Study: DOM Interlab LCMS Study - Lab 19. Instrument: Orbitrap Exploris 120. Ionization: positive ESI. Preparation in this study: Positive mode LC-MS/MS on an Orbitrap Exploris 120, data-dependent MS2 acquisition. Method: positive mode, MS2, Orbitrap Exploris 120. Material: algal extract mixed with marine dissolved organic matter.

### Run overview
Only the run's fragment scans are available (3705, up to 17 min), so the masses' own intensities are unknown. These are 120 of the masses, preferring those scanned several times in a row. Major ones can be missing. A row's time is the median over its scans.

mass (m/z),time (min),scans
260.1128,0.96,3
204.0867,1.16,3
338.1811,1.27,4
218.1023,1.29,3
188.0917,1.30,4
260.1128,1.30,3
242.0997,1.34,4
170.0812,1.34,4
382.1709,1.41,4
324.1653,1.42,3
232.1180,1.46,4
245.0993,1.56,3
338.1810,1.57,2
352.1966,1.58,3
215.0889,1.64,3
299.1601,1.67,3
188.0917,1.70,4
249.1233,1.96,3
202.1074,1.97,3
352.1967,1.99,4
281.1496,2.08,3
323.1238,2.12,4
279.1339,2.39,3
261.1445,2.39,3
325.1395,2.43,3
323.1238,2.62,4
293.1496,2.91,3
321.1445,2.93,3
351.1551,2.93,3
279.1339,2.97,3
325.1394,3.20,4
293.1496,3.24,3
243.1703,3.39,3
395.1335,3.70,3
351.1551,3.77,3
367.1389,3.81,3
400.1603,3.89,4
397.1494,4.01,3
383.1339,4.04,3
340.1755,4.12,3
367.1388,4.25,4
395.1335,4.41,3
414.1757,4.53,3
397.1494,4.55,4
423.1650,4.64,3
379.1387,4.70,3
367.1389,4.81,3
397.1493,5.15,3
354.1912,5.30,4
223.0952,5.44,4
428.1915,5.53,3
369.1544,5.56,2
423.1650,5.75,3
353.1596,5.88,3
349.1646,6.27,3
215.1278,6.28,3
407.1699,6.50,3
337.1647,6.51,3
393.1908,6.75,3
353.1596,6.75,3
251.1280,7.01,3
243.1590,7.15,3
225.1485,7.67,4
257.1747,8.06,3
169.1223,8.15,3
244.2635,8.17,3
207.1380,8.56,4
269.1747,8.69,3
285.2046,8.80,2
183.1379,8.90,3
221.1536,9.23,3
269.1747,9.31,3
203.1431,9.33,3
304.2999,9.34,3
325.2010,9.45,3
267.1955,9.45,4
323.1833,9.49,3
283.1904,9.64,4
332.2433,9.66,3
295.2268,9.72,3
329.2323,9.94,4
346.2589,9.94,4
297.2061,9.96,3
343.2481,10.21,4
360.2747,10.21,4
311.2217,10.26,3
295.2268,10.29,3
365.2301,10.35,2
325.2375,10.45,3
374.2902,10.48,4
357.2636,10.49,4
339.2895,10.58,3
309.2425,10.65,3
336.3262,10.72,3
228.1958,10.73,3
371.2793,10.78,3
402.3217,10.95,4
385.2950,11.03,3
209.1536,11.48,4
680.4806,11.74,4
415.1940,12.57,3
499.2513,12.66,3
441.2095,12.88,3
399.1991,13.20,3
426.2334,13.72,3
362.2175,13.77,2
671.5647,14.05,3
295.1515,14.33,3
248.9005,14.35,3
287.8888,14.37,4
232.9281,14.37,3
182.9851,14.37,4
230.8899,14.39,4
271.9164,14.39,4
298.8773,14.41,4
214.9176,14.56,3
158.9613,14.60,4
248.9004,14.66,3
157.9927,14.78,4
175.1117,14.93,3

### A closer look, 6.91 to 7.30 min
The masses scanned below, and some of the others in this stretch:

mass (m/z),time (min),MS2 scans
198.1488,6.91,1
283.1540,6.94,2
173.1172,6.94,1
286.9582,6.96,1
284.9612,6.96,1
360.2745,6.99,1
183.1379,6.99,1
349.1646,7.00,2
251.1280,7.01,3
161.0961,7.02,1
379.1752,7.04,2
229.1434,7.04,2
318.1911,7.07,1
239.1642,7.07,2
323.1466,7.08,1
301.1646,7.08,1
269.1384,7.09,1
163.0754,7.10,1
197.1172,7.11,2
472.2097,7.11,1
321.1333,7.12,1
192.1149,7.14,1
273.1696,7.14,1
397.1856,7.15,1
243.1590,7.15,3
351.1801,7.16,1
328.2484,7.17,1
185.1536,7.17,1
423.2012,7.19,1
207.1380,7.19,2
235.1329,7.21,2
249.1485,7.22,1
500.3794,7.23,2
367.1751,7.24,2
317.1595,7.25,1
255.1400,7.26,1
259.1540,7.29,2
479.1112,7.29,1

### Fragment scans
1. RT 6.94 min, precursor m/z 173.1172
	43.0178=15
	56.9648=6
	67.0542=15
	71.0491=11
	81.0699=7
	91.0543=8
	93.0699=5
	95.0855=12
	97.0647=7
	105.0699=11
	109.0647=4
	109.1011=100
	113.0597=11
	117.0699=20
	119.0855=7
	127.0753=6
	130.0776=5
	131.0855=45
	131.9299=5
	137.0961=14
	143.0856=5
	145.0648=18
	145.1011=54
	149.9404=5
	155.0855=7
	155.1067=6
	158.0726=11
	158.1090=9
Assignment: Ion C9H17O3+, likely [M+H]+ of C9H16O3; structure open. Confidence 0.94.
Peaks:
43.0178: C2H3O+
67.0542: C5H7+
71.0491: C4H7O+
81.0699: C6H9+ loss of C3H8O3
91.0543: C7H7+
93.0699: C7H9+
95.0855: C7H11+ loss of C2H6O3
97.0647: C6H9O+ loss of C3H8O2
105.0699: C8H9+
109.0647: C7H9O+
109.1011: C8H13+ loss of CH2O2 + H2O
113.0597: C6H9O2+ loss of C3H8O
119.0855: C9H11+ loss of 3 H2O
127.0753: C7H11O2+ loss of C2H6O
137.0961: C9H13O+ loss of 2 H2O
155.1067: C9H15O2+ loss of H2O

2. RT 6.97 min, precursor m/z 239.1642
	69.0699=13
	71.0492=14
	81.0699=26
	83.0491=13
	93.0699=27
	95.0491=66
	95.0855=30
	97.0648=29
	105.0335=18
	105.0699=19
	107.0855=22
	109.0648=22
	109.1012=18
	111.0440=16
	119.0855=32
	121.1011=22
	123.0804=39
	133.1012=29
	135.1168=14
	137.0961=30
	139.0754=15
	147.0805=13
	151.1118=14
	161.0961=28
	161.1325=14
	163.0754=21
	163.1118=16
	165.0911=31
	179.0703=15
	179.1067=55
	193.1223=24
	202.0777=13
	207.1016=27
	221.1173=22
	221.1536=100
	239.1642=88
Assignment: Ion C14H23O3+, likely [M+H]+ of C14H22O3; structure open. Confidence 0.94.
Peaks:
69.0699: C5H9+
71.0492: C4H7O+
81.0699: C6H9+
83.0491: C5H7O+
93.0699: C7H9+
95.0491: C6H7O+
95.0855: C7H11+
97.0648: C6H9O+
105.0335: C7H5O+
105.0699: C8H9+
107.0855: C8H11+
109.0648: C7H9O+
109.1012: C8H13+
111.0440: C6H7O2+
119.0855: C9H11+
133.1012: C10H13+
135.1168: C10H15+
137.0961: C9H13O+
139.0754: C8H11O2+
151.1118: C10H15O+ loss of C4H8O2
161.0961: C11H13O+
161.1325: C12H17+ loss of C2H6O3
163.1118: C11H15O+ loss of C3H8O2
165.0911: C10H13O2+ loss of C4H10O
179.1067: C11H15O2+ loss of C3H8O
193.1223: C12H17O2+ loss of C2H6O
221.1536: C14H21O2+ loss of H2O
239.1642: precursor

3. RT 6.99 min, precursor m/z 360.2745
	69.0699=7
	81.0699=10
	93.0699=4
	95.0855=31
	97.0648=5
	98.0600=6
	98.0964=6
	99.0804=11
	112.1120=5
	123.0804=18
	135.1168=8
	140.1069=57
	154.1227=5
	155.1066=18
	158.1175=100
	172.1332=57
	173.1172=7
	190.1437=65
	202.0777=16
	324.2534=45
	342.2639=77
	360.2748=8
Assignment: Ion C19H38NO5+, likely [M+H]+ of C19H37NO5; structure open. Confidence 0.98.
Peaks:
69.0699: C5H9+
81.0699: C6H9+
93.0699: C7H9+
95.0855: C7H11+
97.0648: C6H9O+
98.0600: C5H8NO+
98.0964: C6H12N+
99.0804: C6H11O+
112.1120: C7H14N+
135.1168: C10H15+
140.1069: C8H14NO+
154.1227: C9H16NO+
155.1066: C9H15O2+
158.1175: C8H16NO2+
172.1332: C9H18NO2+
173.1172: C9H17O3+
190.1437: C9H20NO3+
324.2534: C19H34NO3+ loss of 2 H2O
342.2639: C19H36NO4+ loss of H2O
360.2748: precursor

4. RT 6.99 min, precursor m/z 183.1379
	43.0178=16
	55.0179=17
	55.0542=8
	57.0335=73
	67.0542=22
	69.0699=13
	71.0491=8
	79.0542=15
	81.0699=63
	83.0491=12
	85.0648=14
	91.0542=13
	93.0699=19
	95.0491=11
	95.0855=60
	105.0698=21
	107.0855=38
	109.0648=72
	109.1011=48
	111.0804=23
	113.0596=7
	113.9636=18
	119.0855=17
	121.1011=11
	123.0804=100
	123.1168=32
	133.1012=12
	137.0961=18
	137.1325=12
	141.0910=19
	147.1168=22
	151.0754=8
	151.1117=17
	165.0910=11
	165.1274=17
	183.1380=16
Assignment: Ion formula C11H19O2+; adduct and structure open. Confidence 1.00.
Peaks:
43.0178: C2H3O+
55.0179: C3H3O+
55.0542: C4H7+
57.0335: C3H5O+
67.0542: C5H7+
69.0699: C5H9+
71.0491: C4H7O+
79.0542: C6H7+
81.0699: C6H9+
83.0491: C5H7O+
85.0648: C5H9O+ loss of C6H10O
91.0542: C7H7+
93.0699: C7H9+ loss of C4H10O2
95.0491: C6H7O+ loss of C5H12O
95.0855: C7H11+ loss of C4H8O2
105.0698: C8H9+
107.0855: C8H11+ loss of C3H8O2
109.0648: C7H9O+ loss of C4H10O
109.1011: C8H13+ loss of C3H6O2
111.0804: C7H11O+ loss of C4H8O
113.0596: C6H9O2+ loss of C5H10
119.0855: C9H11+
123.1168: C9H15+ loss of C2H4O2
133.1012: C10H13+
137.0961: C9H13O+ loss of C2H6O
137.1325: C10H17+ loss of CH2O2
141.0910: C8H13O2+ loss of C3H6
147.1168: C11H15+ loss of 2 H2O
151.1117: C10H15O+ loss of CH4O
165.1274: C11H17O+ loss of H2O
183.1380: precursor

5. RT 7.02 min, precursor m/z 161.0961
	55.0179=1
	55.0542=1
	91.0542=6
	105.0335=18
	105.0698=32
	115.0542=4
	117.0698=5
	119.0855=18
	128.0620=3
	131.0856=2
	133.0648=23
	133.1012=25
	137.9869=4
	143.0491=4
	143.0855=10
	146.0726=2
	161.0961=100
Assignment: Ion formula C11H13O+; adduct and structure open. Confidence 1.00.
Peaks:
55.0179: C3H3O+
55.0542: C4H7+
91.0542: C7H7+ loss of C4H6O
105.0335: C7H5O+ loss of C4H8
105.0698: C8H9+ loss of C3H4O
115.0542: C9H7+ loss of C2H6O
117.0698: C9H9+ loss of C2H4O
119.0855: C9H11+ loss of C2H2O
131.0856: C10H11+ loss of CH2O
133.0648: C9H9O+ loss of C2H4
133.1012: C10H13+ loss of CO
143.0855: C11H11+ loss of H2O
161.0961: precursor

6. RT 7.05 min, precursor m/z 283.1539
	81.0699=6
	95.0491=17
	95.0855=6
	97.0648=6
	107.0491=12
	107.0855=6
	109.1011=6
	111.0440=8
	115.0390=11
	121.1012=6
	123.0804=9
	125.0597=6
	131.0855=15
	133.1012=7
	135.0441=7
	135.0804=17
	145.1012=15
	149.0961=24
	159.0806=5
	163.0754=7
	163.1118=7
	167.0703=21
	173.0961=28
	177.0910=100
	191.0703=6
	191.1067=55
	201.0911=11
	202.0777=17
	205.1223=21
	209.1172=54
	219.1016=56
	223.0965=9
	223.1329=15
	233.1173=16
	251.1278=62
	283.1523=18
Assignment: Ion C15H23O5+, likely [M+H]+ of C15H22O5; structure open. Confidence 0.91.
Peaks:
81.0699: C6H9+
95.0491: C6H7O+
95.0855: C7H11+
97.0648: C6H9O+
107.0491: C7H7O+
107.0855: C8H11+
109.1011: C8H13+
111.0440: C6H7O2+
115.0390: C5H7O3+
125.0597: C7H9O2+
131.0855: C10H11+
133.1012: C10H13+
135.0441: C8H7O2+
135.0804: C9H11O+
145.1012: C11H13+
149.0961: C10H13O+
163.0754: C10H11O2+
163.1118: C11H15O+
167.0703: C9H11O3+
173.0961: C12H13O+
177.0910: C11H13O2+
191.1067: C12H15O2+ loss of C3H8O3
201.0911: C13H13O2+
205.1223: C13H17O2+ loss of C2H6O3
209.1172: C12H17O3+ loss of C3H6O2
219.1016: C13H15O3+
223.0965: C12H15O4+ loss of C3H8O
223.1329: C13H19O3+ loss of C2H4O2
233.1173: C14H17O3+
251.1278: C14H19O4+ loss of CH4O
283.1523: precursor

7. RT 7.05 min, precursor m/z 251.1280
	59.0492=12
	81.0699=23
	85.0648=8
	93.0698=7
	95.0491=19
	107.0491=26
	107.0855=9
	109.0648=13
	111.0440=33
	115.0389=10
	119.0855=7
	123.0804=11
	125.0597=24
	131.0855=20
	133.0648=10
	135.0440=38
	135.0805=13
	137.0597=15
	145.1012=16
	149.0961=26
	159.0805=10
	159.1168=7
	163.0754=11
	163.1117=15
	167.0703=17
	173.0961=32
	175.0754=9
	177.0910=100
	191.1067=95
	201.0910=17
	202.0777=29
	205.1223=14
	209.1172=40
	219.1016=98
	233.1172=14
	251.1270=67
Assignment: Ion formula C14H19O4+; adduct and structure open. May be an in-source fragment. Confidence 1.00.
Peaks:
59.0492: C3H7O+
81.0699: C6H9+
85.0648: C5H9O+
93.0698: C7H9+
95.0491: C6H7O+
107.0491: C7H7O+
107.0855: C8H11+
109.0648: C7H9O+
111.0440: C6H7O2+
115.0389: C5H7O3+
119.0855: C9H11+
125.0597: C7H9O2+
131.0855: C10H11+
133.0648: C9H9O+
135.0440: C8H7O2+
135.0805: C9H11O+
137.0597: C8H9O2+
145.1012: C11H13+
149.0961: C10H13O+
159.0805: C11H11O+ loss of C3H8O3
159.1168: C12H15+ loss of C2H4O4
163.0754: C10H11O2+ loss of C4H8O2
163.1117: C11H15O+ loss of C3H4O3
167.0703: C9H11O3+ loss of C5H8O
173.0961: C12H13O+ loss of C2H6O3
175.0754: C11H11O2+ loss of C3H8O2
177.0910: C11H13O2+ loss of C3H6O2
191.1067: C12H15O2+ loss of C2H4O2
201.0910: C13H13O2+
205.1223: C13H17O2+ loss of CH2O2
209.1172: C12H17O3+ loss of C2H2O
219.1016: C13H15O3+ loss of CH4O
233.1172: C14H17O3+ loss of H2O
251.1270: precursor

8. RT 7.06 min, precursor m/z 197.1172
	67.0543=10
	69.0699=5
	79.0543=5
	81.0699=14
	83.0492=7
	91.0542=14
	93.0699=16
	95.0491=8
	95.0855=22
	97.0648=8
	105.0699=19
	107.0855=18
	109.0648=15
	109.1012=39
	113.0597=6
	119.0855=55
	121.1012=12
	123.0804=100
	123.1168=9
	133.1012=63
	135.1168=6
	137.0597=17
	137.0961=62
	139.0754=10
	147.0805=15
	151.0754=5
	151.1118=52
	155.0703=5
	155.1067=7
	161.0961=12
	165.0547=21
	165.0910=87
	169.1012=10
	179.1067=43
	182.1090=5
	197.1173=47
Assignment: Level 3: related to the [M+H]+ ion of Methyl jasmonate, CCC=CCC1C(=O)CCC1CC(=O)OC, with -C2H4 (-28.0313 Da). So [M+H]+ of C11H16O3. The scaffold is a hypothesis.
Peaks:
67.0543: C5H7+
69.0699: C5H9+
79.0543: C6H7+
81.0699: C6H9+
83.0492: C5H7O+
91.0542: C7H7+
93.0699: C7H9+
95.0491: C6H7O+
95.0855: C7H11+
97.0648: C6H9O+
105.0699: C8H9+ loss of C3H8O3
107.0855: C8H11+ loss of C3H6O3
109.0648: C7H9O+ loss of C4H8O2
109.1012: C8H13+ loss of C3H4O3
119.0855: C9H11+ loss of C2H6O3
123.1168: C9H15+ loss of C2H2O3
133.1012: C10H13+ loss of CH2O2 + H2O
137.0597: C8H9O2+ loss of C3H8O
137.0961: C9H13O+ loss of C2H4O2
147.0805: C10H11O+
151.0754: C9H11O2+ loss of C2H6O
151.1118: C10H15O+ loss of CH2O2
161.0961: C11H13O+ loss of 2 H2O
165.0910: C10H13O2+ loss of CH4O
179.1067: C11H15O2+ loss of H2O
197.1173: precursor

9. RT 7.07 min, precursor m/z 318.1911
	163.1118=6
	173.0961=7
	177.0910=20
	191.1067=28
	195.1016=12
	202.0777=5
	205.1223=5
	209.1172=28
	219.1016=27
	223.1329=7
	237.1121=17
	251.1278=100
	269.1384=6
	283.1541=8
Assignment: Ion C15H28NO6+, likely [M+NH4]+ of C15H24O6; structure open. Confidence 0.99.
Peaks:
163.1118: C11H15O+
173.0961: C12H13O+
191.1067: C12H15O2+
205.1223: C13H17O2+
209.1172: C12H17O3+
219.1016: C13H15O3+
223.1329: C13H19O3+
237.1121: C13H17O4+
251.1278: C14H19O4+
269.1384: C14H21O5+
283.1541: C15H23O5+ loss of H2O + NH3

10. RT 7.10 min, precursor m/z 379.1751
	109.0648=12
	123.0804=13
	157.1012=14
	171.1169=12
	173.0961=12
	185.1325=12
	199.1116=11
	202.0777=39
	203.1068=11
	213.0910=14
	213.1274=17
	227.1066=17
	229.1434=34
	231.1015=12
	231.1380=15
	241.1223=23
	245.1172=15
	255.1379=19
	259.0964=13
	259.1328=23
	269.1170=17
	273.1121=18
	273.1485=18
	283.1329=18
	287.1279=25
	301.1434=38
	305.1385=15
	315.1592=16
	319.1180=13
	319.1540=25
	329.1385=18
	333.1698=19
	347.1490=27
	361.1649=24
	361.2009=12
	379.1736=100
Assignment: Ion C20H27O7+, likely [M+H]+ of C20H26O7; structure open. Confidence 0.86.
Peaks:
109.0648: C7H9O+
157.1012: C12H13+
171.1169: C13H15+
173.0961: C12H13O+
185.1325: C14H17+
199.1116: C14H15O+
203.1068: C13H15O2+
213.0910: C14H13O2+
213.1274: C15H17O+
227.1066: C15H15O2+
229.1434: C12H21O4+
231.1015: C14H15O3+
231.1380: C15H19O2+
241.1223: C16H17O2+
245.1172: C15H17O3+
255.1379: C17H19O2+
259.0964: C15H15O4+
259.1328: C16H19O3+
269.1170: C17H17O3+
273.1121: C16H17O4+
273.1485: C17H21O3+
283.1329: C18H19O3+
287.1279: C17H19O4+ loss of C3H8O3
301.1434: C18H21O4+ loss of C2H6O3
305.1385: C17H21O5+ loss of C3H6O2
315.1592: C19H23O4+ loss of CH2O2 + H2O
319.1180: C17H19O6+ loss of C3H8O
319.1540: C18H23O5+ loss of C2H4O2
329.1385: C19H21O5+
333.1698: C19H25O5+ loss of CH2O2
347.1490: C19H23O6+ loss of CH4O
361.1649: C20H25O6+ loss of H2O
379.1736: precursor

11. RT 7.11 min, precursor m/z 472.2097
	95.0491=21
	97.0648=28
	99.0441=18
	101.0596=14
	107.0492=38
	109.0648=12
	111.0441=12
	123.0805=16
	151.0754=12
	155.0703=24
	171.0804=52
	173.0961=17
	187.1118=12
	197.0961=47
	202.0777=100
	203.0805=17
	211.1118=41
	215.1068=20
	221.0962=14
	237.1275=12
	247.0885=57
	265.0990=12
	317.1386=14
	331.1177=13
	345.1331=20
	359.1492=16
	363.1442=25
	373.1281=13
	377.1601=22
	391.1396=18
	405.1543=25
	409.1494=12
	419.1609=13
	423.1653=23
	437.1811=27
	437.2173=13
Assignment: Ion formula C23H35ClNO7+; adduct and structure open. Confidence 0.91.
Peaks:
95.0491: C6H7O+
97.0648: C6H9O+
99.0441: C5H7O2+
101.0596: C5H9O2+
107.0492: C7H7O+
109.0648: C7H9O+
111.0441: C6H7O2+
151.0754: C9H11O2+
155.0703: C8H11O3+
171.0804: C12H11O+
173.0961: C12H13O+
187.1118: C13H15O+
197.0961: C14H13O+
211.1118: C15H15O+
215.1068: C14H15O2+
221.0962: C16H13O+
237.1275: C17H17O+
247.0885: C15H16ClO+
265.0990: C15H18ClO2+
317.1386: C15H24ClNO4+•
331.1177: C15H22ClNO5+•
345.1331: C16H24ClNO5+•
359.1492: C17H26ClNO5+•
363.1442: C16H26ClNO6+•
373.1281: C17H24ClNO6+•
377.1601: C17H28ClNO6+•
391.1396: C17H26ClNO7+•
405.1543: C18H28ClNO7+•
419.1609: C23H28ClO5+ loss of 2 H2O + NH3

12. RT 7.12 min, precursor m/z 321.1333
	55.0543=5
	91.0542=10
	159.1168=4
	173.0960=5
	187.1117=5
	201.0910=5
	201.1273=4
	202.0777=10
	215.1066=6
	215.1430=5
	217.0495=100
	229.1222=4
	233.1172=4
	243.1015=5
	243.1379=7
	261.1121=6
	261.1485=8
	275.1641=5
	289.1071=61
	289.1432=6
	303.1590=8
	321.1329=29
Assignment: Ion formula C17H21O6+; adduct and structure open. Confidence 1.00.
Peaks:
55.0543: C4H7+
91.0542: C7H7+
159.1168: C12H15+
173.0960: C12H13O+
187.1117: C13H15O+
201.0910: C13H13O2+
201.1273: C14H17O+
215.1066: C14H15O2+
215.1430: C15H19O+
217.0495: C12H9O4+
229.1222: C15H17O2+ loss of C2H4O4
233.1172: C14H17O3+ loss of C3H4O3
243.1015: C15H15O3+ loss of C2H6O3
243.1379: C16H19O2+ loss of CH2O4
261.1121: C15H17O4+ loss of C2H4O2
289.1071: C16H17O5+ loss of CH4O
321.1329: precursor

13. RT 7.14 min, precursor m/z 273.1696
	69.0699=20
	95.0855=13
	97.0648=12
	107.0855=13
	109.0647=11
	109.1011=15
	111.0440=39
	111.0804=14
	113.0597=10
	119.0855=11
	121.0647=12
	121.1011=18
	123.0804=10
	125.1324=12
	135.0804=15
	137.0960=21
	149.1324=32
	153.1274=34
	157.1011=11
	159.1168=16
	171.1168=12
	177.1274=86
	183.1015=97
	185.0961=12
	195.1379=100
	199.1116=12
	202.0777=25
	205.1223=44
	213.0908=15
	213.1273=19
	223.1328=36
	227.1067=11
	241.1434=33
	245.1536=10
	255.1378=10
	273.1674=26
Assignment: Ion C14H25O5+, likely [M+H]+ of C14H24O5; structure open. Confidence 0.94.
Peaks:
69.0699: C5H9+
95.0855: C7H11+
97.0648: C6H9O+
107.0855: C8H11+
109.0647: C7H9O+
109.1011: C8H13+
111.0440: C6H7O2+
111.0804: C7H11O+
113.0597: C6H9O2+
119.0855: C9H11+
121.0647: C8H9O+
125.1324: C9H17+
135.0804: C9H11O+
137.0960: C9H13O+
149.1324: C11H17+
153.1274: C10H17O+
157.1011: C12H13+
159.1168: C12H15+
171.1168: C13H15+
177.1274: C12H17O+
183.1015: C10H15O3+ loss of C4H10O2
185.0961: C13H13O+
195.1379: C12H19O2+ loss of C2H6O3
205.1223: C13H17O2+
223.1328: C13H19O3+
241.1434: C13H21O4+ loss of CH4O
273.1674: precursor

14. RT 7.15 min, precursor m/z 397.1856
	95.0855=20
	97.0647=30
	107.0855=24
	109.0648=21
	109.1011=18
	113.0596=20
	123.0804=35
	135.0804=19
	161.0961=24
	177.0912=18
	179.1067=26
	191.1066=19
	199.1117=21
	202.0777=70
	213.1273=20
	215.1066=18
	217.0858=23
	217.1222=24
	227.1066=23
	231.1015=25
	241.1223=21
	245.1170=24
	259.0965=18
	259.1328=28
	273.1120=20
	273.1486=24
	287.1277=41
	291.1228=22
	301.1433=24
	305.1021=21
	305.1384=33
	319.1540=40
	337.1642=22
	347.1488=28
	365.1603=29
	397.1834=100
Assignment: Ion C20H29O8+, likely [M+H]+ of C20H28O8; structure open. Confidence 0.95.
Peaks:
95.0855: C7H11+
97.0647: C6H9O+
107.0855: C8H11+
109.0648: C7H9O+
109.1011: C8H13+
113.0596: C6H9O2+
135.0804: C9H11O+
161.0961: C11H13O+
177.0912: C11H13O2+
179.1067: C11H15O2+
191.1066: C12H15O2+
199.1117: C14H15O+
213.1273: C15H17O+
215.1066: C14H15O2+
217.0858: C13H13O3+
217.1222: C14H17O2+
231.1015: C14H15O3+
245.1170: C15H17O3+
259.1328: C16H19O3+
273.1486: C17H21O3+
287.1277: C17H19O4+
291.1228: C16H19O5+
301.1433: C18H21O4+
305.1384: C17H21O5+ loss of C3H8O3
319.1540: C18H23O5+ loss of C2H6O3
337.1642: C18H25O6+ loss of C2H4O2
347.1488: C19H23O6+
365.1603: C19H25O7+ loss of CH4O
397.1834: precursor

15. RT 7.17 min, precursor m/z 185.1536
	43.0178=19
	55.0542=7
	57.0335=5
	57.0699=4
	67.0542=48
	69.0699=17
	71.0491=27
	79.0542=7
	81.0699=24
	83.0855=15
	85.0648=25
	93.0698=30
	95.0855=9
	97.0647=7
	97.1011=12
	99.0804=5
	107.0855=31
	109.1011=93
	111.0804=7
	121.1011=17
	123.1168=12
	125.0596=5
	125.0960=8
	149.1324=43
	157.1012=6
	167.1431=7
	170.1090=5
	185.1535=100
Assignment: Ion C11H21O2+, likely [M+H]+ of C11H20O2; structure open. Confidence 0.93.
Peaks:
43.0178: C2H3O+
55.0542: C4H7+
57.0335: C3H5O+
57.0699: C4H9+
67.0542: C5H7+
69.0699: C5H9+
71.0491: C4H7O+
79.0542: C6H7+
81.0699: C6H9+
83.0855: C6H11+
85.0648: C5H9O+
93.0698: C7H9+
95.0855: C7H11+ loss of C4H10O2
97.0647: C6H9O+ loss of C5H12O
97.1011: C7H13+ loss of C4H8O2
99.0804: C6H11O+ loss of C5H10O
107.0855: C8H11+
109.1011: C8H13+ loss of C3H8O2
111.0804: C7H11O+ loss of C4H10O
123.1168: C9H15+ loss of C2H6O2
125.0960: C8H13O+ loss of C3H8O
149.1324: C11H17+ loss of 2 H2O
167.1431: C11H19O+ loss of H2O
185.1535: precursor

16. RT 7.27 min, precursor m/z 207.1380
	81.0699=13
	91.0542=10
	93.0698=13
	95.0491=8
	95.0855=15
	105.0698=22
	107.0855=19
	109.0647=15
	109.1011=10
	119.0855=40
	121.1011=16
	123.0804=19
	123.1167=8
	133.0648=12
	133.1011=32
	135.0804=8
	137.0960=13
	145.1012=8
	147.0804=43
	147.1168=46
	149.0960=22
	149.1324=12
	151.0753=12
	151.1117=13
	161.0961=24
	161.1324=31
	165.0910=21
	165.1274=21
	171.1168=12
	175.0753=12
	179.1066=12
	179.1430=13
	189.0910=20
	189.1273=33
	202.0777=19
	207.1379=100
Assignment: Ion formula C13H19O2+; adduct and structure open. Confidence 1.00.
Peaks:
81.0699: C6H9+
91.0542: C7H7+
93.0698: C7H9+
95.0491: C6H7O+
95.0855: C7H11+
105.0698: C8H9+
107.0855: C8H11+
109.0647: C7H9O+ loss of C6H10O
109.1011: C8H13+ loss of C5H6O2
119.0855: C9H11+ loss of C4H8O2
123.1167: C9H15+ loss of C4H4O2
133.0648: C9H9O+ loss of C4H10O
133.1011: C10H13+ loss of C3H6O2
135.0804: C9H11O+ loss of C4H8O
137.0960: C9H13O+ loss of C4H6O
145.1012: C11H13+ loss of C2H6O2
147.0804: C10H11O+ loss of C3H8O
147.1168: C11H15+ loss of C2H4O2
149.0960: C10H13O+ loss of C3H6O
149.1324: C11H17+ loss of C2H2O2
151.0753: C9H11O2+ loss of C4H8
151.1117: C10H15O+ loss of C3H4O
161.0961: C11H13O+ loss of C2H6O
161.1324: C12H17+ loss of CH2O2
165.0910: C10H13O2+ loss of C3H6
165.1274: C11H17O+ loss of C2H2O
171.1168: C13H15+ loss of 2 H2O
179.1066: C11H15O2+ loss of C2H4
179.1430: C12H19O+ loss of CO
189.1273: C13H17O+ loss of H2O
207.1379: precursor

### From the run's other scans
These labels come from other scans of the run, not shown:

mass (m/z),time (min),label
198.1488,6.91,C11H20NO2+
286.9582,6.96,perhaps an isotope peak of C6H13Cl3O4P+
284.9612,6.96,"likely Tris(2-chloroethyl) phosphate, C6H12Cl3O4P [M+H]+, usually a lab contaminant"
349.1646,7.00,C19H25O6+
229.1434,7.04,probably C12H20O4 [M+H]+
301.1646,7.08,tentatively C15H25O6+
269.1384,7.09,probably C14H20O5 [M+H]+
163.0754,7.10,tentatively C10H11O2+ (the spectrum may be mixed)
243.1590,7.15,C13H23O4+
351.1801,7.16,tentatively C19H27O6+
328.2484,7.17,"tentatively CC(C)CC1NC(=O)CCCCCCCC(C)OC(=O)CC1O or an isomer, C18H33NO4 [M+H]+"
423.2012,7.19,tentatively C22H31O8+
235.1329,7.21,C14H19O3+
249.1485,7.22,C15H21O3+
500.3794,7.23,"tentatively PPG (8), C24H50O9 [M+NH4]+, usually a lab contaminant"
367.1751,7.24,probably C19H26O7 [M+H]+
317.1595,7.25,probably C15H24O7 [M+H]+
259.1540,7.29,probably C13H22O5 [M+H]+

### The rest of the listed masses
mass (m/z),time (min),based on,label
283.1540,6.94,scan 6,probably C15H22O5 [M+H]+
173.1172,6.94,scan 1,probably C9H16O3 [M+H]+
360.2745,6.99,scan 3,probably C19H37NO5 [M+H]+
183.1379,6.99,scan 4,C11H19O2+
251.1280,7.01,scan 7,C14H19O4+
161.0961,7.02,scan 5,C11H13O+
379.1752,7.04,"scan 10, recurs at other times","probably C20H26O7 [M+H]+ (perhaps background, or a peak's tail)"
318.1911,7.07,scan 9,probably C15H24O6 [M+NH4]+
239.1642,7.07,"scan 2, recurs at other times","probably C14H22O3 [M+H]+ (perhaps background, or a peak's tail)"
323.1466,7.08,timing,probably [M+Na]+ of the molecule that gives 318.1911 (C15H24O6)
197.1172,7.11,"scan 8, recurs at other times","probably C11H16O3 [M+H]+ (perhaps background, or a peak's tail)"
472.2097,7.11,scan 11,C23H35ClNO7+
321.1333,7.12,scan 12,C17H21O6+
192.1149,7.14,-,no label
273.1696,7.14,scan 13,probably C14H24O5 [M+H]+
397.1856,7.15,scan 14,probably C20H28O8 [M+H]+
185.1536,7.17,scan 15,probably C11H20O2 [M+H]+
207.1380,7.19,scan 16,C13H19O2+
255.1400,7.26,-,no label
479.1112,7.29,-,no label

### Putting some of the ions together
- At 7.07 min, 2 masses probably come from one molecule, C15H24O6: 318.1911 [M+NH4]+ and 323.1466 [M+Na]+.